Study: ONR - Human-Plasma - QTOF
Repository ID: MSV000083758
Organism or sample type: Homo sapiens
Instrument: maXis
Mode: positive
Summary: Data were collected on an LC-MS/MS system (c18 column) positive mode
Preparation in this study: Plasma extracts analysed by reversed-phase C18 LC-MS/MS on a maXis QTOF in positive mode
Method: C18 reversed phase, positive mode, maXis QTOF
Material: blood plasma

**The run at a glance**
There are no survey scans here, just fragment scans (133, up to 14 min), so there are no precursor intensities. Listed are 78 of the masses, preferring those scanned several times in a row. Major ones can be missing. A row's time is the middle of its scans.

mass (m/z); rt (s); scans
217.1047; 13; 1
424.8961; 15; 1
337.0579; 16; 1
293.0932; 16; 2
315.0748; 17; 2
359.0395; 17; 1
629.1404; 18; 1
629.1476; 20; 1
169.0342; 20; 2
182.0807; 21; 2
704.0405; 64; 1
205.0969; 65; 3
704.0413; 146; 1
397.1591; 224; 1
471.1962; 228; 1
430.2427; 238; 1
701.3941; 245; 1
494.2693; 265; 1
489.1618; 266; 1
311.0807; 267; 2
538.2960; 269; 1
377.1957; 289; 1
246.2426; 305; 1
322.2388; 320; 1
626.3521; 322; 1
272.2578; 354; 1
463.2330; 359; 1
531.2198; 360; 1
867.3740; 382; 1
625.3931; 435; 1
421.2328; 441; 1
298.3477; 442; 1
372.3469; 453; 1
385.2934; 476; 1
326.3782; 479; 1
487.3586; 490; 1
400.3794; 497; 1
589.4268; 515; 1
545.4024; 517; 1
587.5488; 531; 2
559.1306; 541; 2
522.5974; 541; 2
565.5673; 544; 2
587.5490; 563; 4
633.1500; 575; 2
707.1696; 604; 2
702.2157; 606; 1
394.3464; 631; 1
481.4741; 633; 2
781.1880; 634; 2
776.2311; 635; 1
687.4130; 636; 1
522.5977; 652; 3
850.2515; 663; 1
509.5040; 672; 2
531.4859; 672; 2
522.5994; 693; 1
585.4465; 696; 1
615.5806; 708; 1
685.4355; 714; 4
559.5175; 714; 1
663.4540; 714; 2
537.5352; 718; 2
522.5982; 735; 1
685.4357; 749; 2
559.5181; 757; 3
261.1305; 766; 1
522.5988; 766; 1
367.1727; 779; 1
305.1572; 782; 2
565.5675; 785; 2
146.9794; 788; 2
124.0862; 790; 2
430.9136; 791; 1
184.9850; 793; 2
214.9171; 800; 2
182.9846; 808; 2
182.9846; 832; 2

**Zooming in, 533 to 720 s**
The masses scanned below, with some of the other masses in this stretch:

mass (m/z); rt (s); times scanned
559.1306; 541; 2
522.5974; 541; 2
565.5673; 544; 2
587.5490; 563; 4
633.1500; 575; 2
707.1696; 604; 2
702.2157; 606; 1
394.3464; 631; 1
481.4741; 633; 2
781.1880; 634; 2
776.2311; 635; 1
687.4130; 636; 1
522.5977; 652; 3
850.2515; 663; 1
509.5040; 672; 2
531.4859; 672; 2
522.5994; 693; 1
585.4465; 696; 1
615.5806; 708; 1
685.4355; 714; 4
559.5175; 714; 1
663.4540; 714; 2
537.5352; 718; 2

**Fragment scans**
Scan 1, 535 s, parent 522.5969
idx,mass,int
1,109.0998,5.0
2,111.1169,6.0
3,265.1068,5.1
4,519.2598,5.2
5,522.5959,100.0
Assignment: The ion is C36H76N+.

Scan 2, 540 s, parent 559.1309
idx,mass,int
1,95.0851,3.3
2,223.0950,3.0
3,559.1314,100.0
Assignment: Likely siloxane background ion. This scan alone may not settle the call. Estimated probability 0.93.

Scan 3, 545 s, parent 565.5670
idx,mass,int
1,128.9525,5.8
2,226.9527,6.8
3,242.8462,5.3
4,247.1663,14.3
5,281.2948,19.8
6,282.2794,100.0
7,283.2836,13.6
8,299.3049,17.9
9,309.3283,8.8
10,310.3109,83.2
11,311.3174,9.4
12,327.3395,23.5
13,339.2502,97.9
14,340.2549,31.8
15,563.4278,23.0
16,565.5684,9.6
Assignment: [M+H]+ of C36H72N2O2; a weak lead is N-[2-(hexadecanoylamino)ethyl]octadecanamide, CCCCCCCCCCCCCCCCCC(=O)NCCNC(=O)CCCCCCCCCCCCCCC or something close to it. Estimated probability 0.68.
Assigned peaks:
  m/z 565.5684 precursor
  m/z 310.3109 C20H40NO+
  m/z 299.3049 C18H39N2O+
  m/z 282.2794 C18H36NO+
  m/z 281.2948 C18H37N2+

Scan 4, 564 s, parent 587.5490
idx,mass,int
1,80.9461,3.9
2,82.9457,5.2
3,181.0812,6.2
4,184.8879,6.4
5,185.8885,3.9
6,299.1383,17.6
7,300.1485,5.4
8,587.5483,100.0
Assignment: Ion formula probably C36H72N2NaO2+. This ion alone may not settle the call.

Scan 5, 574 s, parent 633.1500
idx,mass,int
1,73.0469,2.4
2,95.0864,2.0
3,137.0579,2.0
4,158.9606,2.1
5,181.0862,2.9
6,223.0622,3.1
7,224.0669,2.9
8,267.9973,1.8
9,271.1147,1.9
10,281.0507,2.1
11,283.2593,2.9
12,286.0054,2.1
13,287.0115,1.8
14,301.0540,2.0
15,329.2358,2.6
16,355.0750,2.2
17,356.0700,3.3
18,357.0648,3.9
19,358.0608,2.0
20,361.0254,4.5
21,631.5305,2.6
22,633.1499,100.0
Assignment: Likely siloxane background ion. This scan alone may not settle the call. Estimated probability 0.93.

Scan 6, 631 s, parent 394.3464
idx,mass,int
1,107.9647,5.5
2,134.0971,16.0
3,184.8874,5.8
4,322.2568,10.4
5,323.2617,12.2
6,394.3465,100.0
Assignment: Tentatively DODPA, CC(C)(C)CC(C)(C)c1ccc(Nc2ccc(C(C)(C)CC(C)(C)C)cc2)cc1 (C28H43N, [M+H]+). Estimated probability 0.52.
Assigned peaks:
  m/z 394.3465 precursor
  m/z 323.2617 C23H33N+•
  m/z 134.0971 C9H12N+
Structure candidates for C28H43N [M+H]+, most likely first:
  DODPA, CC(C)(C)CC(C)(C)c1ccc(Nc2ccc(C(C)(C)CC(C)(C)C)cc2)cc1: 0.52
  CCCCCC(C)(C)c1ccc(Nc2ccc(C(C)(C)CCCCC)cc2)cc1: 0.14
  something else: 0.34

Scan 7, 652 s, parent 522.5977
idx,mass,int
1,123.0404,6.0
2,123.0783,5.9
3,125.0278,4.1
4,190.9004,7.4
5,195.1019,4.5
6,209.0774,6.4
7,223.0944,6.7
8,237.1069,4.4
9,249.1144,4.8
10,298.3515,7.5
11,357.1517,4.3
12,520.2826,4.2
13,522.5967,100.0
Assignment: Ion formula probably C36H76N+. This scan alone may not settle the call.

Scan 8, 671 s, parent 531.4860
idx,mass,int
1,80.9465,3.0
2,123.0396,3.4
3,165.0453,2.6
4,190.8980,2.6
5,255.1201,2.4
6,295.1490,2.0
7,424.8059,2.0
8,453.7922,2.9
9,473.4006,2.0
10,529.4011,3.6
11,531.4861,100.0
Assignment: The ion is C32H64N2NaO2+. This ion alone may not settle the call.

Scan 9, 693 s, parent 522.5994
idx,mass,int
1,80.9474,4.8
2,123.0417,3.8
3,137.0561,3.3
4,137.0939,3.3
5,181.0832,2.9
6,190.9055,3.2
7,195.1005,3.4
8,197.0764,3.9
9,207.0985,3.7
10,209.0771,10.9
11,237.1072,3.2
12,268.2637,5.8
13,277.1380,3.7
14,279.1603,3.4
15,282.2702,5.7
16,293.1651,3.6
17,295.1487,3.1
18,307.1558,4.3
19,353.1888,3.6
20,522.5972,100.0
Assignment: Ion formula probably C36H76N+. This scan alone may not settle the call.

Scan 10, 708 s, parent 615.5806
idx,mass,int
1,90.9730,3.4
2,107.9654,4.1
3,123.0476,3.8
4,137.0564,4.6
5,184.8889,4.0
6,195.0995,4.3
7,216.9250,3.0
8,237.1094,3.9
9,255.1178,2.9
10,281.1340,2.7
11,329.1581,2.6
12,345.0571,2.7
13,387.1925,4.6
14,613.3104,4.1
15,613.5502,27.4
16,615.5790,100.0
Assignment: Ion formula probably C38H76N2NaO2+. This ion alone may not settle the call.

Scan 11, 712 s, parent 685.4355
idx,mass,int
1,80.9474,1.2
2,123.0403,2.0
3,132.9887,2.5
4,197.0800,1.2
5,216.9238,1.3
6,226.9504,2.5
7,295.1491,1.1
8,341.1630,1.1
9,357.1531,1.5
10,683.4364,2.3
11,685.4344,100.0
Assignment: The ion is C42H63NaO4P+. This ion alone may not settle the call.

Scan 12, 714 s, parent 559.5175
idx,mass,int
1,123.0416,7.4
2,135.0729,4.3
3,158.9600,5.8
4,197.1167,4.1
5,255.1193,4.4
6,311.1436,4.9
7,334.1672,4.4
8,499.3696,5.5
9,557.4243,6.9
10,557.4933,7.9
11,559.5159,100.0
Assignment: The ion is C34H68N2NaO2+. This ion alone may not settle the call.

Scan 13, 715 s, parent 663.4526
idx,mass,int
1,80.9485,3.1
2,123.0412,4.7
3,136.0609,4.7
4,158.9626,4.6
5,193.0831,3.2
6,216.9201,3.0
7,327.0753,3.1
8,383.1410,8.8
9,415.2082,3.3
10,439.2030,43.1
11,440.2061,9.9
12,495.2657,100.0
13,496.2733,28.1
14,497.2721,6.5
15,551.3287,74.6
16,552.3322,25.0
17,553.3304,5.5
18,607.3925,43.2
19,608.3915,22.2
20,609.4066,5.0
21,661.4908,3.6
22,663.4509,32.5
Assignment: [M+H]+ of Tris(2,4-di-tert-butylphenyl)phosphate (C42H63O4P); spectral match. c1(OP(=O)(Oc2ccc(C(C)(C)C)cc2C(C)(C)C)Oc2ccc(C(C)(C)C)cc2C(C)(C)C)ccc(C(C)(C)C)cc1C(C)(C)C.
Assigned peaks:
  m/z 663.4509 precursor
  m/z 607.3925 C38H56O4P+
  m/z 551.3287 C34H48O4P+
  m/z 496.2733 C30H41O4P+•
  m/z 495.2657 C30H40O4P+
  m/z 439.2030 C26H32O4P+
  m/z 383.1410 C22H24O4P+

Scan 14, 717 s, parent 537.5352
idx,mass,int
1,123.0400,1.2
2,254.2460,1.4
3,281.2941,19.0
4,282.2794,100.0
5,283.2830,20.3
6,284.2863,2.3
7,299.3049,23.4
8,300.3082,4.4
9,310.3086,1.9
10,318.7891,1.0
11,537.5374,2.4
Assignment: [M+H]+ of C34H68N2O2; a weak lead is N-[2-(hexadecanoylamino)ethyl]hexadecanamide, CCCCCCCCCCCCCCCC(=O)NCCNC(=O)CCCCCCCCCCCCCCC or something close to it. Estimated probability 0.68.
Assigned peaks:
  m/z 537.5374 precursor
  m/z 299.3049 C18H39N2O+
  m/z 282.2794 C18H36NO+
  m/z 281.2941 C18H37N2+

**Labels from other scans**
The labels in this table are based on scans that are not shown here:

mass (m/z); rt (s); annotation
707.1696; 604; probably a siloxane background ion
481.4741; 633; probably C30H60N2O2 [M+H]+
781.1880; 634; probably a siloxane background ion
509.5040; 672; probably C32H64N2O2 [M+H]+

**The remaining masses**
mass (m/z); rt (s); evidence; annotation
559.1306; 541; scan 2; probably a siloxane background ion
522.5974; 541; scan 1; probably C36H76N+
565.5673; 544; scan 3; tentatively N-[2-(hexadecanoylamino)ethyl]octadecanamide or an isomer, C36H72N2O2 [M+H]+, usually a lab contaminant
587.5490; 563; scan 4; tentatively C36H72N2NaO2+
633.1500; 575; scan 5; probably a siloxane background ion
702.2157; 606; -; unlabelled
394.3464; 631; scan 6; tentatively DODPA, C28H43N [M+H]+, usually a lab contaminant
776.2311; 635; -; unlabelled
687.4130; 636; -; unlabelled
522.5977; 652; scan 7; tentatively C36H76N+
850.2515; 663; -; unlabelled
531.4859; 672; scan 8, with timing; probably [M+Na]+ of the molecule that gives 509.5040 (C32H64N2O2)
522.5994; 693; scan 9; tentatively C36H76N+
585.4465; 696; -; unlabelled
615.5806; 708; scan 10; tentatively C38H76N2NaO2+
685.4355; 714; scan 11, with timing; probably [M+Na]+ of the molecule that gives 663.4540 (putatively Tris(2,4-di-tert-butylphenyl)phosphate), usually a lab contaminant
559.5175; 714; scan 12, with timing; probably [M+Na]+ of the molecule that gives 537.5352 (tentatively N-[2-(hexadecanoylamino)ethyl]hexadecanamide or an isomer), usually a lab contaminant
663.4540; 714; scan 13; putatively Tris(2,4-di-tert-butylphenyl)phosphate, C42H63O4P [M+H]+, usually a lab contaminant
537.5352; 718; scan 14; tentatively N-[2-(hexadecanoylamino)ethyl]hexadecanamide or an isomer, C34H68N2O2 [M+H]+, usually a lab contaminant

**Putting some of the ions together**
- At 672 s, 2 masses probably come from one molecule, C32H64N2O2: 509.5040 [M+H]+ and 531.4859 [M+Na]+.
- At 714 s, 2 masses probably come from one molecule, putatively Tris(2,4-di-tert-butylphenyl)phosphate (C42H63O4P), usually a lab contaminant: 663.4540 [M+H]+ and 685.4355 [M+Na]+.
- At 718 s, 2 masses probably come from one molecule, tentatively N-[2-(hexadecanoylamino)ethyl]hexadecanamide or an isomer (C34H68N2O2), usually a lab contaminant: 537.5352 [M+H]+ and 559.5175 [M+Na]+.